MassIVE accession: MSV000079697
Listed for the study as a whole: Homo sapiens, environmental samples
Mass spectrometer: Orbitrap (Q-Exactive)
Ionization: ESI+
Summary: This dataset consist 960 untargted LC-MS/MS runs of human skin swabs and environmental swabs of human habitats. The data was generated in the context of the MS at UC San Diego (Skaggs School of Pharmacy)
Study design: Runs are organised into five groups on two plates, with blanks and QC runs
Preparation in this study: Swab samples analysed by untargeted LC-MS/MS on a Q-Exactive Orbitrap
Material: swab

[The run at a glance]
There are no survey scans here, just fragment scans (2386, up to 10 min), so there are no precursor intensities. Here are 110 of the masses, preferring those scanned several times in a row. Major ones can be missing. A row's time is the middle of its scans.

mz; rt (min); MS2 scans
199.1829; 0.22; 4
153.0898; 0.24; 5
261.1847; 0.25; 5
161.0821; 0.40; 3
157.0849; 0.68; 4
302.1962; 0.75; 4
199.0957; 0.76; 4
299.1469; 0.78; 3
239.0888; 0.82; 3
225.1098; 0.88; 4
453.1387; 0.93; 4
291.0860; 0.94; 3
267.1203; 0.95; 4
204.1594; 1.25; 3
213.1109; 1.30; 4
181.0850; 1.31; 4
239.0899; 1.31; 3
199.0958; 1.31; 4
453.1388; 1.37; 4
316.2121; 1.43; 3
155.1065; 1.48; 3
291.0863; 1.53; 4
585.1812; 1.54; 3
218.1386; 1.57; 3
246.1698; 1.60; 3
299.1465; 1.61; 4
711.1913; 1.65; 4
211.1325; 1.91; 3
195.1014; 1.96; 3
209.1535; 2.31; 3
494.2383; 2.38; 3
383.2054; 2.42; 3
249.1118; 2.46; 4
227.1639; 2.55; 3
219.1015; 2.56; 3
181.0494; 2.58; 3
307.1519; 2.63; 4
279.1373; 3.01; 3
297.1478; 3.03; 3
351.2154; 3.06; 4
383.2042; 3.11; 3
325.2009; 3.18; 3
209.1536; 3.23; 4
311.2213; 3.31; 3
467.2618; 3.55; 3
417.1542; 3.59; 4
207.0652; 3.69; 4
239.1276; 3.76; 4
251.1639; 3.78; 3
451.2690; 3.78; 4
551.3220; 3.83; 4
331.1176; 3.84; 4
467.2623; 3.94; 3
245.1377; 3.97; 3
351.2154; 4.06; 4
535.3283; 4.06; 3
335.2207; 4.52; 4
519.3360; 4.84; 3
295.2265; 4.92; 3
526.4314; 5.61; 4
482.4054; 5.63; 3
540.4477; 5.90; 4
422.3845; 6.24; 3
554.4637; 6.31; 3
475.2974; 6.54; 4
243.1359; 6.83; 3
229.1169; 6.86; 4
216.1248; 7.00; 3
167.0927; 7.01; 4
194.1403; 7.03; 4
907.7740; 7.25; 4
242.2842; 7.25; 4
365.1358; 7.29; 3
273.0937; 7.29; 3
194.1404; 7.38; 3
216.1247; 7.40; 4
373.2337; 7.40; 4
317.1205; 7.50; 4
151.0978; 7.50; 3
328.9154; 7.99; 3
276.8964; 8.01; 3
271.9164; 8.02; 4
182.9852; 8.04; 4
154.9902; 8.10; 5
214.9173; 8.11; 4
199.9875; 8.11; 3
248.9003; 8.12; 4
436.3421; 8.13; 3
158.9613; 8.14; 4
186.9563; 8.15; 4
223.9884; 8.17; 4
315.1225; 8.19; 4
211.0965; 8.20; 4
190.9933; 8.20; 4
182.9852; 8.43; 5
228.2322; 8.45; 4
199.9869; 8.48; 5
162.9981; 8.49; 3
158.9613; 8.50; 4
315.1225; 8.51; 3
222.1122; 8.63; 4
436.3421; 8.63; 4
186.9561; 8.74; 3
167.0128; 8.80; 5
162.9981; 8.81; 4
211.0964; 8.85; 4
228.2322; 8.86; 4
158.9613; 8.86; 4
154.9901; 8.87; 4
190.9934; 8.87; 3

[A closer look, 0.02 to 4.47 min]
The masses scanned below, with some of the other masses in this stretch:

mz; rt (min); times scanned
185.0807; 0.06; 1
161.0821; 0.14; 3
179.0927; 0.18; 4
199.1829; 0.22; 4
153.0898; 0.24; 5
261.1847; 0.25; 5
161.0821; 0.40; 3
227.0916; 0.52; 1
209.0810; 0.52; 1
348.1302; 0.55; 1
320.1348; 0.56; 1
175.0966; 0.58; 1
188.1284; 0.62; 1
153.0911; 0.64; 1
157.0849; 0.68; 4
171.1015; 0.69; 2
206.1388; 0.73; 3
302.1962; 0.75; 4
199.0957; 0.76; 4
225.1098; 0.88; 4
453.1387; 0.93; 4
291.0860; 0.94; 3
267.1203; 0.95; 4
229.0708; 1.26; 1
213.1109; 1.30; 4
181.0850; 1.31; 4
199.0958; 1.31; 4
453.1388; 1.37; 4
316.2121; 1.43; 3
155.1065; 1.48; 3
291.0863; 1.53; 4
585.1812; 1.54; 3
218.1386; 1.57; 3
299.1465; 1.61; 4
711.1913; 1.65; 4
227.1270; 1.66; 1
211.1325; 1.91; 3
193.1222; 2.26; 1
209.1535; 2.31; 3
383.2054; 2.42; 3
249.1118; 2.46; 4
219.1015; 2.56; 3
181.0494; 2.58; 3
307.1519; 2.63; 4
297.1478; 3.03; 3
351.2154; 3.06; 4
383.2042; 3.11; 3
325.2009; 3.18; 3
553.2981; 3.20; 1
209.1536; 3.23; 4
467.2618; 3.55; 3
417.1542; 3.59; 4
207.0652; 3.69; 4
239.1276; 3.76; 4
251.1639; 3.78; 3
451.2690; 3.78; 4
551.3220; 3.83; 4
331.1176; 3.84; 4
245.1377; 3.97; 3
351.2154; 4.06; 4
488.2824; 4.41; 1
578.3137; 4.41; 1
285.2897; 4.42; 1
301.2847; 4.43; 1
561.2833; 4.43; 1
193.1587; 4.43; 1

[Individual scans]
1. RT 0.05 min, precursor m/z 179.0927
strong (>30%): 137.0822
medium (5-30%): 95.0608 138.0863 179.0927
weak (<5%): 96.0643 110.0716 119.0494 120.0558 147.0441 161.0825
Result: The ion is C8H11N4O+.
Peak formulas, by exact mass: m/z 95.0608 C5H7N2+ loss of C3H4N2O | m/z 120.0558 C6H6N3+ loss of C2H5NO | m/z 137.0822 C6H9N4+ loss of C2H2O | m/z 179.0927 C8H11N4O+ (precursor)

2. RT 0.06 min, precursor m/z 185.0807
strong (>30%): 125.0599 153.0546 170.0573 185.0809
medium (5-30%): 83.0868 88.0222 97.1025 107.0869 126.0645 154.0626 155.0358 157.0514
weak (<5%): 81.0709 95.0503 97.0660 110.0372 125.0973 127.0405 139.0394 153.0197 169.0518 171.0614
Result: Ion C9H13O4+, likely [M+H]+ of C9H12O4; structure open. Class: Phenols.
Peak formulas, by exact mass: m/z 125.0599 C7H9O2+ loss of C2H4O2 | m/z 139.0394 C7H7O3+ loss of C2H6O | m/z 153.0546 C8H9O3+ loss of CH4O | m/z 154.0626 C8H10O3+• | m/z 170.0573 C8H10O4+• | m/z 185.0809 C9H13O4+ (precursor)

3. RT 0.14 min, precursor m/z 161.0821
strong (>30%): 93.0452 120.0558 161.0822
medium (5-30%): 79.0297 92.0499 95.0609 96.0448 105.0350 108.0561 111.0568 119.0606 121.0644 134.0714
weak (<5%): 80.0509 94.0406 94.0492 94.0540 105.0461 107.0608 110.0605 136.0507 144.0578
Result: The ion is C8H9N4+.
Peak formulas, by exact mass: m/z 79.0297 C4H3N2+ loss of C4H6N2 | m/z 92.0499 C6H6N+ loss of C2H3N3 | m/z 93.0452 C5H5N2+ loss of C3H4N2 | m/z 94.0406 C4H4N3+ loss of C4H5N | m/z 95.0609 C5H7N2+ loss of C3H2N2 | m/z 107.0608 C6H7N2+ loss of C2H2N2 | m/z 108.0561 C5H6N3+ loss of C3H3N | m/z 119.0606 C7H7N2+ loss of CH2N2 | m/z 120.0558 C6H6N3+ loss of C2H3N | m/z 121.0644 C6H7N3+• | m/z 134.0714 C7H8N3+ loss of HCN | m/z 161.0822 C8H9N4+ (precursor)

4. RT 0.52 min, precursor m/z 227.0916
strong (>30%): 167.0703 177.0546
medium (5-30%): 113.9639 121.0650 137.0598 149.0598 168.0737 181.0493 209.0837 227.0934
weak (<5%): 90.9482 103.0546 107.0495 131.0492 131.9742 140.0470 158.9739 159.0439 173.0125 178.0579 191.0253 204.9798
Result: Ion C11H15O5+, likely [M+H]+ of C11H14O5; structure open.
Peak formulas, by exact mass: m/z 121.0650 C8H9O+ | m/z 137.0598 C8H9O2+ loss of C3H6O3 | m/z 149.0598 C9H9O2+ loss of C2H6O3 | m/z 159.0439 C10H7O2+ | m/z 167.0703 C9H11O3+ loss of C2H4O2 | m/z 177.0546 C10H9O3+ | m/z 181.0493 C9H9O4+ loss of C2H6O | m/z 227.0934 C11H15O5+ (precursor)

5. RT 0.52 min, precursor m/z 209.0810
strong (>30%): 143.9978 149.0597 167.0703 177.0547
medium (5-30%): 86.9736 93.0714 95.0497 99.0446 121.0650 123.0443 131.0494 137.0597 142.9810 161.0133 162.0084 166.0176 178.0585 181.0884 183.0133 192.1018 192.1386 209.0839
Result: The ion is C11H13O4+.
Peak formulas, by exact mass: m/z 95.0497 C6H7O+ | m/z 99.0446 C5H7O2+ | m/z 121.0650 C8H9O+ loss of C3H4O3 | m/z 123.0443 C7H7O2+ loss of C4H6O2 | m/z 131.0494 C9H7O+ loss of C2H6O3 | m/z 137.0597 C8H9O2+ loss of C3H4O2 | m/z 149.0597 C9H9O2+ loss of C2H4O2 | m/z 167.0703 C9H11O3+ loss of C2H2O | m/z 177.0547 C10H9O3+ loss of CH4O

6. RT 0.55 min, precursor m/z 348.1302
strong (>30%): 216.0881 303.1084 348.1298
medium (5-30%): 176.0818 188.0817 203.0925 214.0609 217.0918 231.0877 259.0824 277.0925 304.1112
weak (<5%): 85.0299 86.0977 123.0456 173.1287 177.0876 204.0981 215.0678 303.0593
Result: Kinetin Riboside, OCC1OC(n2cnc3c(NCc4ccco4)ncnc32)C(O)C1O or a close isomer (C15H17N5O5, [M+H]+).
Chance of each structure for C15H17N5O5 [M+H]+: Kinetin Riboside, OCC1OC(n2cnc3c(NCc4ccco4)ncnc32)C(O)C1O 49% | CC#Cc1nc(N)c2c(C(N)=O)cn(C3OC(CO)C(O)C3O)c2n1 6% | other 45%
Peak formulas, by exact mass: m/z 176.0818 C9H10N3O+ | m/z 188.0817 C10H10N3O+ | m/z 214.0609 C11H8N3O2+ | m/z 216.0881 C10H10N5O+ | m/z 231.0877 C11H11N4O2+ | m/z 259.0824 C12H11N4O3+ loss of C3H7NO2 | m/z 277.0925 C12H13N4O4+ loss of C3H5NO | m/z 303.1084 C14H15N4O4+ loss of CH3NO | m/z 348.1298 C15H18N5O5+ (precursor)

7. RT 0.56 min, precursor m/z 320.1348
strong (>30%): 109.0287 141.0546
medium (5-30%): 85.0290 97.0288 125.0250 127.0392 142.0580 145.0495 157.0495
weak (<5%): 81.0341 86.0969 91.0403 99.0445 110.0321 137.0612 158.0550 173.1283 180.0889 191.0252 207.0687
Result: Ion C13H22NO8+, likely [M+NH4]+ of C13H18O8; structure open. Class: Organooxygen compounds.
Chance of each structure for C13H18O8 [M+NH4]+: Methoxybenzenediol + O-Hex, COc1cc(O)ccc1OC1OC(CO)C(O)C(O)C1O 26% | COc1cc(O)cc(OC2OC(CO)C(O)C(O)C2O)c1 13% | Tachioside, COc1cc(OC2OC(CO)C(O)C(O)C2O)ccc1O 12% | COc1ccc(O)c(OC2OC(CO)C(O)C(O)C2O)c1 7% | COc1c(O)cccc1OC1OC(CO)C(O)C(O)C1O 6% | other 36%
Peak formulas, by exact mass: m/z 81.0341 C5H5O+ | m/z 85.0290 C4H5O2+ | m/z 97.0288 C5H5O2+ | m/z 109.0287 C6H5O2+ | m/z 127.0392 C6H7O3+ | m/z 141.0546 C7H9O3+ | m/z 145.0495 C6H9O4+ | m/z 157.0495 C7H9O4+

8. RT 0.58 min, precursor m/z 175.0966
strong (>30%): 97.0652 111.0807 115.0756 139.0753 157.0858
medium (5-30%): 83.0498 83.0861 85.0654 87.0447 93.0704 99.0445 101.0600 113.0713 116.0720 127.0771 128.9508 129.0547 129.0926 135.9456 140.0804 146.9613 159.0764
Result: Ion C8H15O4+, likely [M+H]+ of C8H14O4; structure open.
Peak formulas, by exact mass: m/z 83.0498 C5H7O+ loss of C3H8O3 | m/z 83.0861 C6H11+ loss of C2H4O4 | m/z 85.0654 C5H9O+ loss of C3H6O3 | m/z 87.0447 C4H7O2+ loss of C4H8O2 | m/z 93.0704 C7H9+ | m/z 97.0652 C6H9O+ loss of C2H6O3 | m/z 99.0445 C5H7O2+ loss of C3H8O2 | m/z 101.0600 C5H9O2+ loss of C3H6O2 | m/z 111.0807 C7H11O+ loss of CH2O2 + H2O | m/z 115.0756 C6H11O2+ loss of C2H4O2 | m/z 129.0547 C6H9O3+ loss of C2H6O | m/z 139.0753 C8H11O2+ loss of 2 H2O | m/z 157.0858 C8H13O3+ loss of H2O

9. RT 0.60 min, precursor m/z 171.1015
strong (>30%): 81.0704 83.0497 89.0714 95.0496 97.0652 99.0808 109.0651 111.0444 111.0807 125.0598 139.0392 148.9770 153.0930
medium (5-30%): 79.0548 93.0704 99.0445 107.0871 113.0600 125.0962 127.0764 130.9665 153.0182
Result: Ion C9H15O3+, likely [M+H]+ of C9H14O3; structure open.
Peak formulas, by exact mass: m/z 79.0548 C6H7+ loss of C3H8O3 | m/z 81.0704 C6H9+ loss of C3H6O3 | m/z 83.0497 C5H7O+ loss of C4H8O2 | m/z 93.0704 C7H9+ loss of C2H6O3 | m/z 95.0496 C6H7O+ loss of C3H8O2 | m/z 97.0652 C6H9O+ loss of C3H6O2 | m/z 99.0445 C5H7O2+ loss of C4H8O | m/z 99.0808 C6H11O+ loss of C3H4O2 | m/z 109.0651 C7H9O+ loss of C2H6O2 | m/z 111.0444 C6H7O2+ loss of C3H8O | m/z 111.0807 C7H11O+ loss of C2H4O2 | m/z 113.0600 C6H9O2+ loss of C3H6O | m/z 125.0598 C7H9O2+ loss of C2H6O | m/z 127.0764 C7H11O2+ loss of C2H4O

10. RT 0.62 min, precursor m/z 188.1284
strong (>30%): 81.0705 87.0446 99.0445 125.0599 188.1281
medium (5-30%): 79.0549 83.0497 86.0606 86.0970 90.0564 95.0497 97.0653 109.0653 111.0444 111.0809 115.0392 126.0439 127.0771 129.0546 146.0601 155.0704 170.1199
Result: Appears at about the same time as scan 9, and together they fit one molecule, C9H14O3, as [M+H]+ there and [M+NH4]+ here. That would make the ion C9H18NO3+.
Peak formulas, by exact mass: m/z 79.0549 C6H7+ | m/z 81.0705 C6H9+ | m/z 83.0497 C5H7O+ | m/z 87.0446 C4H7O2+ | m/z 95.0497 C6H7O+ | m/z 97.0653 C6H9O+ loss of C3H9NO2 | m/z 99.0445 C5H7O2+ loss of C4H11NO | m/z 109.0653 C7H9O+ | m/z 111.0444 C6H7O2+ | m/z 111.0809 C7H11O+ loss of C2H7NO2 | m/z 115.0392 C5H7O3+ loss of C4H11N | m/z 125.0599 C7H9O2+ | m/z 129.0546 C6H9O3+ loss of C3H9N | m/z 188.1281 C9H18NO3+ (precursor)

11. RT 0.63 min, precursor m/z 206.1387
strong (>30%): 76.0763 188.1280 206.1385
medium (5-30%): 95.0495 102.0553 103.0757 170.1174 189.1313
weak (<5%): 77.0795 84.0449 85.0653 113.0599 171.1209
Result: C9H19NO4, seen as [M+H]+. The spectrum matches Dexpanthenol, CC(C)(CO)C(O)C(=O)NCCCO (MSI level 2). (Lipids and lipid-like molecules > Fatty Acyls).
Peak formulas, by exact mass: m/z 76.0763 C3H10NO+ | m/z 84.0449 C4H6NO+ | m/z 85.0653 C5H9O+ | m/z 95.0495 C6H7O+ | m/z 102.0553 C4H8NO2+ (piece *C(=O)NCCCO) | m/z 103.0757 C5H11O2+ (piece *C(O)C(C)(C)CO) | m/z 113.0599 C6H9O2+ | m/z 170.1174 C9H16NO2+ loss of 2 H2O | m/z 188.1280 C9H18NO3+ loss of H2O | m/z 206.1385 C9H20NO4+ (precursor)

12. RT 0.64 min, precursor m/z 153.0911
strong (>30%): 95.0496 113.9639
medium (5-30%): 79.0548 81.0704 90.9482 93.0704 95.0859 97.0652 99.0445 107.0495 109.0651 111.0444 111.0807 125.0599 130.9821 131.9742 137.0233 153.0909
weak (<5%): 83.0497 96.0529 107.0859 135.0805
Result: Elutes with scan 9, and the two masses fit one molecule, C9H14O3, as [M+H]+ there and [M+H-H2O]+ here. So this ion is probably C9H13O2+.
Peak formulas, by exact mass: m/z 79.0548 C6H7+ loss of C3H6O2 | m/z 81.0704 C6H9+ loss of C3H4O2 | m/z 83.0497 C5H7O+ loss of C4H6O | m/z 93.0704 C7H9+ loss of C2H4O2 | m/z 95.0496 C6H7O+ loss of C3H6O | m/z 95.0859 C7H11+ loss of C2H2O2 | m/z 97.0652 C6H9O+ loss of C3H4O | m/z 99.0445 C5H7O2+ loss of C4H6 | m/z 107.0495 C7H7O+ loss of C2H6O | m/z 107.0859 C8H11+ loss of CH2O2 | m/z 109.0651 C7H9O+ loss of C2H4O | m/z 111.0444 C6H7O2+ loss of C3H6 | m/z 111.0807 C7H11O+ loss of C2H2O | m/z 125.0599 C7H9O2+ loss of C2H4 | m/z 153.0909 C9H13O2+ (precursor)

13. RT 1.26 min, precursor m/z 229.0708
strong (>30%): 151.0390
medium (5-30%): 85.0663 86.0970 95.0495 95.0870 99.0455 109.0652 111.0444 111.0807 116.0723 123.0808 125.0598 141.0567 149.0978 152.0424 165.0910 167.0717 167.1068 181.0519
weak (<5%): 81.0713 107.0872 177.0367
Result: Fragments with one fitting formula: 125.0598 C7H9O2+, 111.0807 C7H11O+, 111.0444 C6H7O2+, 109.0652 C7H9O+, 95.0495 C6H7O+. Formula: undetermined. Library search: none.

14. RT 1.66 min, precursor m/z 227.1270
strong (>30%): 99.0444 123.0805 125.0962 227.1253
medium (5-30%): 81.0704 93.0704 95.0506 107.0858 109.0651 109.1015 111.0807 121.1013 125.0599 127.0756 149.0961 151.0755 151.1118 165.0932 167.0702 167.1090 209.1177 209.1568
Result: Mass differences fit H2O to 209.1177, C6H10O4 to 81.0704. Tentative formulas, best first: C12H19O4+, score 0.87. Top candidate: [M+H]+ of C12H18O4. Under C12H19O4+: fragment formulas: 209.1177 C12H17O3+, 167.0702 C9H11O3+, 151.1118 C10H15O+, 151.0755 C9H11O2+, 149.0961 C10H13O+, 127.0756 C7H11O2+, 125.0599 C7H9O2+, 121.1013 C9H13+, 111.0807 C7H11O+, 109.1015 C8H13+, 109.0651 C7H9O+, 107.0858 C8H11+, 99.0444 C5H7O2+, 93.0704 C7H9+, 81.0704 C6H9+. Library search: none.

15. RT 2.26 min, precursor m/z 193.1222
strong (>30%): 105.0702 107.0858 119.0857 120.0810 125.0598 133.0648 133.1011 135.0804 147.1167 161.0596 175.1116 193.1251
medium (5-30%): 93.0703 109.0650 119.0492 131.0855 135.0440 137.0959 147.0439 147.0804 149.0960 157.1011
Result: Mass differences fit H2O to 175.1116, CH2O2 to 147.1167, C2H4O2 to 133.1011, C5H8 to 125.0598. Fragments with one fitting formula: 149.0960 C10H13O+, 147.1167 C11H15+, 137.0959 C9H13O+, 133.1011 C10H13+, 131.0855 C10H11+, 125.0598 C7H9O2+, 120.0810 C8H10N+, 119.0857 C9H11+, 109.0650 C7H9O+, 107.0858 C8H11+, 105.0702 C8H9+, 93.0703 C7H9+. Formula: undetermined. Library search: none.

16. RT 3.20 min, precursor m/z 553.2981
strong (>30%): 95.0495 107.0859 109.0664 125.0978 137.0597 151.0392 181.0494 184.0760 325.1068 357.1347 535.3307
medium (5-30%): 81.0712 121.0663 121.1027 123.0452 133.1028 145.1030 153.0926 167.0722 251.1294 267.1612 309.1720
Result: Fragments with one fitting formula: 107.0859 C8H11+, 95.0495 C6H7O+. Formula: undetermined. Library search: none.

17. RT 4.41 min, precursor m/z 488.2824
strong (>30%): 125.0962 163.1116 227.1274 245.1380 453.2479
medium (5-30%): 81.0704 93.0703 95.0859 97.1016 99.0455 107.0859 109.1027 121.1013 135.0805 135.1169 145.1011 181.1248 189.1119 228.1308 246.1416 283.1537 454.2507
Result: Fragments with one fitting formula: 163.1116 C11H15O+, 145.1011 C11H13+, 135.1169 C10H15+, 121.1013 C9H13+, 107.0859 C8H11+, 97.1016 C7H13+, 95.0859 C7H11+, 93.0703 C7H9+, 81.0704 C6H9+. Formula: undetermined. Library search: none.

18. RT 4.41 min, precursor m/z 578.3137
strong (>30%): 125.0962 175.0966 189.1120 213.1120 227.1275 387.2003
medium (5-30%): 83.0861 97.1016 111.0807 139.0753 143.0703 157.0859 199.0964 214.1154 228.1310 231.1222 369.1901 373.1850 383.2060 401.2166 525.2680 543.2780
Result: Ion formula probably C27H48NO12+.
Peak formulas, by exact mass: m/z 83.0861 C6H11+ | m/z 97.1016 C7H13+ | m/z 111.0807 C7H11O+ | m/z 139.0753 C8H11O2+ | m/z 143.0703 C7H11O3+ | m/z 157.0859 C8H13O3+ | m/z 175.0966 C8H15O4+ | m/z 189.1120 C9H17O4+ | m/z 199.0964 C10H15O4+ | m/z 213.1120 C11H17O4+ | m/z 227.1275 C12H19O4+ | m/z 231.1222 C11H19O5+ | m/z 369.1901 C19H29O7+ | m/z 373.1850 C18H29O8+ | m/z 383.2060 C20H31O7+ | m/z 387.2003 C19H31O8+ | m/z 401.2166 C20H33O8+ | m/z 525.2680 C27H41O10+ loss of 2 H2O + NH3

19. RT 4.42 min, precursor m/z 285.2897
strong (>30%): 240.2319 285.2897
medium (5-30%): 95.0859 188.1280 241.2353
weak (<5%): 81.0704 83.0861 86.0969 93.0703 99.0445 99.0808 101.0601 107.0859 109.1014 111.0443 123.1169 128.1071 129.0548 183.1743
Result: [M+H]+ of C17H36N2O; a weak lead is N-[3-(Dimethylamino)propyl]dodecanamide, CCCCCCCCCCCC(=O)NCCCN(C)C or something close to it.
Peak formulas, by exact mass: m/z 81.0704 C6H9+ | m/z 95.0859 C7H11+ | m/z 128.1071 C7H14NO+ | m/z 240.2319 C15H30NO+ loss of C2H7N | m/z 285.2897 C17H37N2O+ (precursor)

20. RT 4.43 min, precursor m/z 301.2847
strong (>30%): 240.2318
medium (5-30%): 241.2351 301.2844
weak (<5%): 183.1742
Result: [M+H]+ of C17H36N2O2; probably lauramidopropyl dimethylamine oxide, CCCCCCCCCCCC(=O)NCCC[N+](C)(C)[O-] or a near isomer. Class: Fatty Acyls.
Peak formulas, by exact mass: m/z 240.2318 C15H30NO+ loss of C2H7NO | m/z 301.2844 C17H37N2O2+ (precursor)

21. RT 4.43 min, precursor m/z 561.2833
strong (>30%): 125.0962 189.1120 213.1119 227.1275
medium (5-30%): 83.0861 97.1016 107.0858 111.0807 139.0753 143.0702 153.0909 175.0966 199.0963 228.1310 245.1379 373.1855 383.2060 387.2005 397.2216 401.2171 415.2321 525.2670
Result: Ion formula probably C27H41N6O5S+. This spectrum alone may not be enough to confirm it.
Peak formulas, by exact mass: m/z 83.0861 C6H11+ | m/z 97.1016 C7H13+ | m/z 107.0858 C8H11+ | m/z 111.0807 C7H11O+ | m/z 143.0702 C7H11O3+ | m/z 175.0966 C8H15O4+ | m/z 189.1120 C9H17O4+ | m/z 199.0963 C10H15O4+ | m/z 213.1119 C11H17O4+ | m/z 227.1275 C12H19O4+ | m/z 245.1379 C12H21O5+ | m/z 383.2060 C13H31N6O5S+ | m/z 387.2005 C23H31O3S+ | m/z 397.2216 C14H33N6O5S+

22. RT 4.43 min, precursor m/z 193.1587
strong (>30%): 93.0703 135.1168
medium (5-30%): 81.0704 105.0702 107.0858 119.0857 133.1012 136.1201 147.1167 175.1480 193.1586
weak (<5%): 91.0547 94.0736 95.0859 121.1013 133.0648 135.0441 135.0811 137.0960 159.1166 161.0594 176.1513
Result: Ion C13H21O+, likely [M+H]+ of C13H20O; structure open.
Chance of each structure for C13H20O [M+H]+: Ionone, CC(=O)C=CC1C(C)=CCCC1(C)C 10% | 1-(3-methyl-6-prop-1-en-2-ylcyclohex-2-en-1-yl)propan-2-one, C=C(C)C1CCC(C)=CC1CC(C)=O 5% | pseudoionone, CC(=O)C=CC=C(C)CCC=C(C)C 4% | other 81%
Peak formulas, by exact mass: m/z 81.0704 C6H9+ | m/z 93.0703 C7H9+ | m/z 95.0859 C7H11+ loss of C6H10O | m/z 105.0702 C8H9+ loss of C5H12O | m/z 107.0858 C8H11+ loss of C5H10O | m/z 119.0857 C9H11+ loss of C4H10O | m/z 133.1012 C10H13+ loss of C3H8O | m/z 135.1168 C10H15+ loss of C3H6O | m/z 147.1167 C11H15+ loss of C2H6O | m/z 175.1480 C13H19+ loss of H2O | m/z 193.1586 C13H21O+ (precursor)

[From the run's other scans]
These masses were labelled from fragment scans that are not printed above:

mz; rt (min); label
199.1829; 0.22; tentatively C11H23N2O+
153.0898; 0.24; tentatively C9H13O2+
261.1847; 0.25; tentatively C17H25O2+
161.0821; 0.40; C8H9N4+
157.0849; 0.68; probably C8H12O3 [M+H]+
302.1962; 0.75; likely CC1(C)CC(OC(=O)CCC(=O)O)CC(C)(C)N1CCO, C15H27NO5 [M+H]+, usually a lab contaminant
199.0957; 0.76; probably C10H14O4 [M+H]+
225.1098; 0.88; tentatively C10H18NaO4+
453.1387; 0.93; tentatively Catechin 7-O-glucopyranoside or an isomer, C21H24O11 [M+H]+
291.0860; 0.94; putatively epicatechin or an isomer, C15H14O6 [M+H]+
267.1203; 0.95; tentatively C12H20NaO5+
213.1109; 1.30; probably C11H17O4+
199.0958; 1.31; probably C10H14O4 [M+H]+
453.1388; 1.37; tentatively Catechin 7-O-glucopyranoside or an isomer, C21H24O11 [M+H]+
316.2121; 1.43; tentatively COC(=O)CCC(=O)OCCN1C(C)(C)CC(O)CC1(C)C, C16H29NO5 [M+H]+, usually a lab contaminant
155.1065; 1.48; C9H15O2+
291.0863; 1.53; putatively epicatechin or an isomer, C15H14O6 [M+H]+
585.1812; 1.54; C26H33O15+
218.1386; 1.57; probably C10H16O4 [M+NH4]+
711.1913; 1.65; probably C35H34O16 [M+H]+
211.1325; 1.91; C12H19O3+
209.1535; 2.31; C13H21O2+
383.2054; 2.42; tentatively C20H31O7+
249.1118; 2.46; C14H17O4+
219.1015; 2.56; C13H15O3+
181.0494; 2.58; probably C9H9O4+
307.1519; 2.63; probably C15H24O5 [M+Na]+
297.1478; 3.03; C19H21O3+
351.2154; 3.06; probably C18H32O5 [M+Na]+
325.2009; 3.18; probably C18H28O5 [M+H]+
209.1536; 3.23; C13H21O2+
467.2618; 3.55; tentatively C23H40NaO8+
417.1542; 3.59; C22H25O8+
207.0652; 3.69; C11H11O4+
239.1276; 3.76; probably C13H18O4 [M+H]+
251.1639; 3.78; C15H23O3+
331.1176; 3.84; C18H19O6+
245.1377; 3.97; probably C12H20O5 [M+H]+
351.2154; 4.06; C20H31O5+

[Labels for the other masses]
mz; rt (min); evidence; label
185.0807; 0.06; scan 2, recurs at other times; probably C9H12O4 [M+H]+ (perhaps background, or a peak's tail)
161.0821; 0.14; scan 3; C8H9N4+
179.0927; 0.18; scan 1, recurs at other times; C8H11N4O+ (perhaps background, or a peak's tail)
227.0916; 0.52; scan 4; probably C11H14O5 [M+H]+
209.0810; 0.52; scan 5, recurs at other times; C11H13O4+ (perhaps background, or a peak's tail)
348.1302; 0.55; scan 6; Kinetin Riboside or an isomer, C15H17N5O5 [M+H]+
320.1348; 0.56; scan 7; probably C13H18O8 [M+NH4]+
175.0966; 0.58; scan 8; probably C8H14O4 [M+H]+
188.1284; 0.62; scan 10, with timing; probably [M+NH4]+ of the molecule that gives 171.1015 (C9H14O3)
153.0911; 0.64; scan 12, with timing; probably [M+H-H2O]+ of the molecule that gives 171.1015 (C9H14O3)
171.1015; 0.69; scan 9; probably C9H14O3 [M+H]+
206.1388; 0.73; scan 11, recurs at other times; putatively Dexpanthenol, C9H19NO4 [M+H]+ (perhaps background, or a peak's tail)
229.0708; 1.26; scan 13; unknown
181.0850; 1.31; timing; probably [M+H-H2O]+ of the molecule that gives 199.0958 (C10H14O4)
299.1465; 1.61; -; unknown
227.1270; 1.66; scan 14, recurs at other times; unknown (perhaps background, or a peak's tail)
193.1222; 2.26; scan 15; unknown
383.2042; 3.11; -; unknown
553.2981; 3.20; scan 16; unknown
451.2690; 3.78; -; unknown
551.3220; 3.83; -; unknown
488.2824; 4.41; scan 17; unknown
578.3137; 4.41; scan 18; tentatively C27H48NO12+
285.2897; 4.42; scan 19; tentatively N-[3-(Dimethylamino)propyl]dodecanamide or an isomer, C17H36N2O [M+H]+, usually a lab contaminant
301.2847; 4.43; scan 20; likely lauramidopropyl dimethylamine oxide or an isomer, C17H36N2O2 [M+H]+, usually a lab contaminant
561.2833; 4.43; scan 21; tentatively C27H41N6O5S+
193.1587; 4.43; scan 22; probably C13H20O [M+H]+

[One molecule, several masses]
- At 0.69 min, 3 masses probably come from one molecule, C9H14O3: 171.1015 [M+H]+, 188.1284 [M+NH4]+ and 153.0911 [M+H-H2O]+.
- At 1.31 min, 2 masses probably come from one molecule, C10H14O4: 199.0958 [M+H]+ and 181.0850 [M+H-H2O]+.